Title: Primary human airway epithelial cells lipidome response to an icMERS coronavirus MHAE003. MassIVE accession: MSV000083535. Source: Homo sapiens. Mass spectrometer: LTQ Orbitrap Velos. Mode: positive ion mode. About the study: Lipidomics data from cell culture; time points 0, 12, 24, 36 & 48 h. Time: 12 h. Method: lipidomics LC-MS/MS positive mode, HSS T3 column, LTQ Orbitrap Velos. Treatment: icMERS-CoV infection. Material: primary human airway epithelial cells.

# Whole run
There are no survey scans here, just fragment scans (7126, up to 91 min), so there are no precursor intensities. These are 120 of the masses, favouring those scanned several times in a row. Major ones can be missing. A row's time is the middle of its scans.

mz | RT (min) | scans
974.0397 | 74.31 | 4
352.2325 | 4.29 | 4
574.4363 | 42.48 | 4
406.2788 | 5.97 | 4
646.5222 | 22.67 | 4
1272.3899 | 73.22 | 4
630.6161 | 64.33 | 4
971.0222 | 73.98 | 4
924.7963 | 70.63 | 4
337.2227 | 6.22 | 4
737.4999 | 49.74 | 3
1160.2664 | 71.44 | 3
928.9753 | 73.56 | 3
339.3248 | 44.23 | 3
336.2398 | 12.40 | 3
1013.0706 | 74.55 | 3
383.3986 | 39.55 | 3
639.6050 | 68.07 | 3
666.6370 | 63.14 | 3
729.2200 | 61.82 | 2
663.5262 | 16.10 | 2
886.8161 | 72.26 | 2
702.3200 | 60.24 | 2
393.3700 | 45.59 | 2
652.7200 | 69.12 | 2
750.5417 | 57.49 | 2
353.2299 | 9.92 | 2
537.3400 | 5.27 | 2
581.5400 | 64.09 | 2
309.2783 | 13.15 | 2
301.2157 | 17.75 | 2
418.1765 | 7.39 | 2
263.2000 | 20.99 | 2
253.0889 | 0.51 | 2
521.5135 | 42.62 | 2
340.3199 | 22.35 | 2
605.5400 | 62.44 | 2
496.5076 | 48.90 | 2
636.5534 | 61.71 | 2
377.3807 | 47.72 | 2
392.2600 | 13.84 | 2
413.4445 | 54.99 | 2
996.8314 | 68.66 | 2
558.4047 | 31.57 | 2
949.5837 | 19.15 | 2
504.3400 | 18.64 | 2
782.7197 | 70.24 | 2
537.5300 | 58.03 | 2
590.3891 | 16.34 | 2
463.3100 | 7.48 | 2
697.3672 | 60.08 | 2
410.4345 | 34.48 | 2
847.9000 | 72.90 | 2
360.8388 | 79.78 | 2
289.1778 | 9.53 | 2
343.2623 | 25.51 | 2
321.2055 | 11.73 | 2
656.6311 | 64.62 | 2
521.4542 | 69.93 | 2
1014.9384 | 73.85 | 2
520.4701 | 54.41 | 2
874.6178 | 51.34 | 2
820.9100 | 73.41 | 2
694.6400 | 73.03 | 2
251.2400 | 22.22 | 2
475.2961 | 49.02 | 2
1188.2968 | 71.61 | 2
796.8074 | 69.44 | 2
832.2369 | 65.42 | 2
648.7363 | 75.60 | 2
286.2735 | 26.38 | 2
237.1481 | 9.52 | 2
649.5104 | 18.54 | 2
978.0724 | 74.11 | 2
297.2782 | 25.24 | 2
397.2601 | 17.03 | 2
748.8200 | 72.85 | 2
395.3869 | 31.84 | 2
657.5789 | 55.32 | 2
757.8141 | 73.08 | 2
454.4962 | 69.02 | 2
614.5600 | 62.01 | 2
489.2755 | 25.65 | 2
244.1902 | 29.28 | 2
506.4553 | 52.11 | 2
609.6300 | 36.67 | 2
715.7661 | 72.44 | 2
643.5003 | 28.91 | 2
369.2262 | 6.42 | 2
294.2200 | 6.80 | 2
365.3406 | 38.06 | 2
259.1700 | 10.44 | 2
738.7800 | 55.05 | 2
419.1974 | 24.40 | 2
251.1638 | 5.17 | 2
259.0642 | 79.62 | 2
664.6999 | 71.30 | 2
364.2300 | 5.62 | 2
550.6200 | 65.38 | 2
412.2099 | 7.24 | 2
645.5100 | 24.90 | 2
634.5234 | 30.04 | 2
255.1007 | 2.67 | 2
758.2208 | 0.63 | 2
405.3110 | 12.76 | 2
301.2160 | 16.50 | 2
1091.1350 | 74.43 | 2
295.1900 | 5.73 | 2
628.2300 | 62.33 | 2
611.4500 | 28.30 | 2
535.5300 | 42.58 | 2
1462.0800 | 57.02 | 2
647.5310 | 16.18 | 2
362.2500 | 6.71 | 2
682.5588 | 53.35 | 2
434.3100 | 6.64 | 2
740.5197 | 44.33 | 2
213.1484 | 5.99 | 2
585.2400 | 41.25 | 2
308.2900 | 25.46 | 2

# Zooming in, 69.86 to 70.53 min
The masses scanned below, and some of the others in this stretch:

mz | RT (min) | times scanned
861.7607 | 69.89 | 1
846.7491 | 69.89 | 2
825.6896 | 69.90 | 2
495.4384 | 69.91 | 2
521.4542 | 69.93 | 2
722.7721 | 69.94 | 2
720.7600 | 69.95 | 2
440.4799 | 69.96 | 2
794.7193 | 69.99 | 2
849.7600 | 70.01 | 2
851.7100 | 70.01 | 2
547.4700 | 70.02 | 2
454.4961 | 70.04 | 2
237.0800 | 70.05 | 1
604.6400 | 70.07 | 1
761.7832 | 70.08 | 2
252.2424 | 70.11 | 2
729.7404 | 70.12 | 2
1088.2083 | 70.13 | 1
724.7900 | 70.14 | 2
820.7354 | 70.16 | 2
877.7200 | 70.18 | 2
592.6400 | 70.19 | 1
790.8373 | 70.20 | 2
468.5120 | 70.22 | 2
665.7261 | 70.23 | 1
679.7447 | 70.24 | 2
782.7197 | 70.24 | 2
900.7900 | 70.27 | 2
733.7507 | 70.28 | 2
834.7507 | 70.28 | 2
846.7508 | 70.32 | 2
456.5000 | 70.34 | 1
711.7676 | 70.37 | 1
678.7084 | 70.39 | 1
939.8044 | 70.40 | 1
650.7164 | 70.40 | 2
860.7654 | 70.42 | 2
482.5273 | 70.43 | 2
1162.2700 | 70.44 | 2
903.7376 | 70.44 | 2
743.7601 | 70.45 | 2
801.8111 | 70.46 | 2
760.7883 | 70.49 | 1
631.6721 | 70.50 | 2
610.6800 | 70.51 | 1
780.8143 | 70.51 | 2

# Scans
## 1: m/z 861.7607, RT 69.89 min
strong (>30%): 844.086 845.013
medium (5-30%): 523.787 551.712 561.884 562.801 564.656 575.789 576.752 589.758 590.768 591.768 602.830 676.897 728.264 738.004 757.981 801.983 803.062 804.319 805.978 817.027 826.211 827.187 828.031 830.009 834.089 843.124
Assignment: Ion formula probably C53H101N2O6+. This ion alone may not settle the call.

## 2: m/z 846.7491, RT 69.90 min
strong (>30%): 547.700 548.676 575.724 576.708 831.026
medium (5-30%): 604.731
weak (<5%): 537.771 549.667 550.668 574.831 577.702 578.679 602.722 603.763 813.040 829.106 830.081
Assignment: The ion is C53H100NO6+. This scan alone may not settle the call.

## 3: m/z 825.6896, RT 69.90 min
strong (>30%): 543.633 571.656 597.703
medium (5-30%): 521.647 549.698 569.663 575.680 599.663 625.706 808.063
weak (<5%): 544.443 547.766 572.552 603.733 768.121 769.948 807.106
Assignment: The ion is C51H94NaO6+. This scan alone may not settle the call.

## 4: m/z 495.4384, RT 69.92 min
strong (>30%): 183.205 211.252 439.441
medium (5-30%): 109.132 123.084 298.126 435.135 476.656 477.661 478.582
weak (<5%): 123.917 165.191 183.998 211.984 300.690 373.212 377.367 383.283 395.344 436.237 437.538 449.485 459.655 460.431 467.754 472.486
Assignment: The ion is C31H59O4+. This scan alone may not settle the call.

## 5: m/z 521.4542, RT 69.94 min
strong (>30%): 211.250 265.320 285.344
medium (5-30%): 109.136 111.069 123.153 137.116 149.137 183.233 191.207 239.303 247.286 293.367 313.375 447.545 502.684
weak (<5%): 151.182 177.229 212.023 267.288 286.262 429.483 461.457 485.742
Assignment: The ion is C33H61O4+. This scan alone may not settle the call.

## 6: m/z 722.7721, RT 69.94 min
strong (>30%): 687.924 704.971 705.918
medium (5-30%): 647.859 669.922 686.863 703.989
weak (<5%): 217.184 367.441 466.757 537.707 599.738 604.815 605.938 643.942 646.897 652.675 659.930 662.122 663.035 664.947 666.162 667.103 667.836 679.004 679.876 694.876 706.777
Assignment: Ion formula probably C48H100NO2+. This scan alone may not settle the call. Much of the strong signal is not assigned to this ion.

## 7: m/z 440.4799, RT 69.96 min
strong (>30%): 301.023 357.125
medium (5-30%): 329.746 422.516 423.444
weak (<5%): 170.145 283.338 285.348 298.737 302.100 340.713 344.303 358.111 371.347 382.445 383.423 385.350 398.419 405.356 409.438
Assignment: Ion formula probably C29H62NO+. This scan alone may not settle the call. Much of the strong signal is not assigned to this ion.

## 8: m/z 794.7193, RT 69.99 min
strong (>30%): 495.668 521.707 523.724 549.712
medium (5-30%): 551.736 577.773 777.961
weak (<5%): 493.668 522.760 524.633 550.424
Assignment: Ion formula probably C49H96NO6+.

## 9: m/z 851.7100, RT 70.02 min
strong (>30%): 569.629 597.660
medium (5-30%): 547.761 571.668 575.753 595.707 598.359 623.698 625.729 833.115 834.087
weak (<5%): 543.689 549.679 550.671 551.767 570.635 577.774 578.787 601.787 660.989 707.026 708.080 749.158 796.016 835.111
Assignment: The ion is C53H96NaO6+. This scan alone may not settle the call.

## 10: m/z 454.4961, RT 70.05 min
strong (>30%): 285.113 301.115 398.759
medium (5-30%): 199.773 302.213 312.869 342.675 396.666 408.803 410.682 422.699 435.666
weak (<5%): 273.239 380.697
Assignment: The ion is C30H64NO+. This scan alone may not settle the call.

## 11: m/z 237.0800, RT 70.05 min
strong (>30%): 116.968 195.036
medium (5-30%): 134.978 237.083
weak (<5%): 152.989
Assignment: Likely inorganic or metal-containing ion. Confidence 0.93.

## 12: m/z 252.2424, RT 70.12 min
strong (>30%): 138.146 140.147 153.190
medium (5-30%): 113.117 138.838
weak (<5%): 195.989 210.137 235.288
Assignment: Ion formula probably C15H30N3+. This scan alone may not settle the call. Much of the strong signal is not assigned to this ion.

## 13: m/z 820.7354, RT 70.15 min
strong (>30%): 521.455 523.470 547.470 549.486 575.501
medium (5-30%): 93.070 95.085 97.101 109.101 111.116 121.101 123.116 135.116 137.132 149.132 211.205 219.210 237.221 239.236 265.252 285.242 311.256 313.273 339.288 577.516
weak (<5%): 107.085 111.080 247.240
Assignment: Fragment formulas: 575.501 C37H67O4+, 549.486 C35H65O4+, 547.470 C35H63O4+. triacylglycerol; TG 48:2; C51H94O6; [M+NH4]+.

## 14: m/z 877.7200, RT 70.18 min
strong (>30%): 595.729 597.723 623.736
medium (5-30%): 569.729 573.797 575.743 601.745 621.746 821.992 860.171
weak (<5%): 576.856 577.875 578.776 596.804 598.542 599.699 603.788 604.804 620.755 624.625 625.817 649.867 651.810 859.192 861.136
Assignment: The ion is C55H98NaO6+. This scan alone may not settle the call.

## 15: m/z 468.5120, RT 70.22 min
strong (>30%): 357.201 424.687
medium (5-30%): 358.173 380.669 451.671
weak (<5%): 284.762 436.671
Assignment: Ion formula probably C31H66NO+.

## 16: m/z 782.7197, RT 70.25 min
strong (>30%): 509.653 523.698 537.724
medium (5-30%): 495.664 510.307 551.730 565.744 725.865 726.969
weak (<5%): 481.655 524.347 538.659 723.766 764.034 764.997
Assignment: Ion formula probably C48H96NO6+.

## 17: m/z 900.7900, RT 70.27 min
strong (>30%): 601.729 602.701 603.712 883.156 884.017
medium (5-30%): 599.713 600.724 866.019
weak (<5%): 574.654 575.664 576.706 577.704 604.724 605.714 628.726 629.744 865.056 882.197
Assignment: Ion formula probably C57H104NO6+. The selected precursor is its M+2 isotope peak.

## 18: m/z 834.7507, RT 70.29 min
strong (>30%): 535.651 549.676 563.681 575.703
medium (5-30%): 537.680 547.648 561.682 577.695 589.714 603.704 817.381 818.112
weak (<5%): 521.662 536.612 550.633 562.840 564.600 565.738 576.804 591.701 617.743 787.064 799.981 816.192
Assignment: Ion formula probably C52H100NO6+.

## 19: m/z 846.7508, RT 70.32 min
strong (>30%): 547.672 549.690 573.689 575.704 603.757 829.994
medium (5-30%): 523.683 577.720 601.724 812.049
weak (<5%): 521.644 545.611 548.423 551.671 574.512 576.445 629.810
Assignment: The ion is C53H100NO6+. This scan alone may not settle the call.

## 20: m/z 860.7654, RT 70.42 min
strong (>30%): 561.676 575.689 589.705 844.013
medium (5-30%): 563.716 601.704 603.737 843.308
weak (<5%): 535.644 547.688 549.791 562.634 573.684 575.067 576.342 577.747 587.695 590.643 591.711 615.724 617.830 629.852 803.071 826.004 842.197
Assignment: The ion is C54H102NO6+. This scan alone may not settle the call.

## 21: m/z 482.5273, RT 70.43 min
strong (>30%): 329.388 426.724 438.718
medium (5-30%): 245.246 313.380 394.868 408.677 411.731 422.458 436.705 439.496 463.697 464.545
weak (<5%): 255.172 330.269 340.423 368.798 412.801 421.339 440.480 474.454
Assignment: The ion is C32H68NO+. This scan alone may not settle the call.

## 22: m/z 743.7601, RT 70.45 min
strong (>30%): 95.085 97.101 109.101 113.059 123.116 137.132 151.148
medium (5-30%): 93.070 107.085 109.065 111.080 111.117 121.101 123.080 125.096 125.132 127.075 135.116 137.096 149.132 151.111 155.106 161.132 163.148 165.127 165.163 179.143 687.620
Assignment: Best formula C51H98O2 as [M+H]+; not identified further.

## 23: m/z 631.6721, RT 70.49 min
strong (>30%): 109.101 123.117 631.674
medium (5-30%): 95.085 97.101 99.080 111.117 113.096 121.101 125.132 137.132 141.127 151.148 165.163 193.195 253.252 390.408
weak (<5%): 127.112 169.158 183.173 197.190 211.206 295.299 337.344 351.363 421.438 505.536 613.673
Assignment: Assigned ions: 123.117 C9H15+, 109.101 C8H13+. Ion formula probably C44H87O+. Confidence 0.59.

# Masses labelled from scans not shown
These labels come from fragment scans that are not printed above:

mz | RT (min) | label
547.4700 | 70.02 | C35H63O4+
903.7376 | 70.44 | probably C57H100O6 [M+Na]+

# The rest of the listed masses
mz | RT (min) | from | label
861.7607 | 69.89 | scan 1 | tentatively C53H101N2O6+
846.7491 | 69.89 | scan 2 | probably C53H100NO6+
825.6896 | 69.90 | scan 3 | probably C51H94NaO6+
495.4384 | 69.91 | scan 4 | probably C31H59O4+
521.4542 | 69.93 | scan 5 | probably C33H61O4+
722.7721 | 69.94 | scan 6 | tentatively C48H100NO2+ (the spectrum may be mixed)
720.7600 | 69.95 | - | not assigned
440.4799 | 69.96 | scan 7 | tentatively C29H62NO+ (the spectrum may be mixed)
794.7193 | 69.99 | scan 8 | tentatively C49H96NO6+
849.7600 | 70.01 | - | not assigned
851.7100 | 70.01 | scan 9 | probably C53H96NaO6+
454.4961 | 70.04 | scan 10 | probably C30H64NO+
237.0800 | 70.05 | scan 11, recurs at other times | probably an inorganic or metal-containing ion (perhaps background, or a peak's tail)
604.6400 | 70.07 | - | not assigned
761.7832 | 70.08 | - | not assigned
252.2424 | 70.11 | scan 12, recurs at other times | tentatively C15H30N3+ (the spectrum may be mixed) (perhaps background, or a peak's tail)
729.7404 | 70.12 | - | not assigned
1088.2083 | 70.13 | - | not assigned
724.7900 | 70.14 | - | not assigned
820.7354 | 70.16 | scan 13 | TG 48:2, C51H94O6 [M+NH4]+
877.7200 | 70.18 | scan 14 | probably C55H98NaO6+
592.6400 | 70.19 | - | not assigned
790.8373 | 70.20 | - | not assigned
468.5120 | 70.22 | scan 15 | tentatively C31H66NO+
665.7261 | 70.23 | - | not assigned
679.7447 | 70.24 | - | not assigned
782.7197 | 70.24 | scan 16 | tentatively C48H96NO6+
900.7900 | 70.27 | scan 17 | perhaps an isotope peak of C57H104NO6+
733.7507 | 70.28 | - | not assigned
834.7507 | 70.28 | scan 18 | tentatively C52H100NO6+
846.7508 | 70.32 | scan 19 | probably C53H100NO6+
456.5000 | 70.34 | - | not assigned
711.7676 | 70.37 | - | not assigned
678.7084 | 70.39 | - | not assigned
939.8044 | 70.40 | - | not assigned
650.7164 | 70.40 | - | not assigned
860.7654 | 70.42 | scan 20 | probably C54H102NO6+
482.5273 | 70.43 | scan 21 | probably C32H68NO+
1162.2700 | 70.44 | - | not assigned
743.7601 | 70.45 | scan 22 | probably C51H98O2 [M+H]+
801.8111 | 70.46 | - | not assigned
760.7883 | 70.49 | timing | probably [M+NH4]+ of the molecule that gives 743.7601 (C51H98O2)
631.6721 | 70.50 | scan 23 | tentatively C44H87O+
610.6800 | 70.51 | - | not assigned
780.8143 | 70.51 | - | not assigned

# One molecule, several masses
- At 70.45 min, 2 masses probably come from one molecule, C51H98O2: 743.7601 [M+H]+ and 760.7883 [M+NH4]+.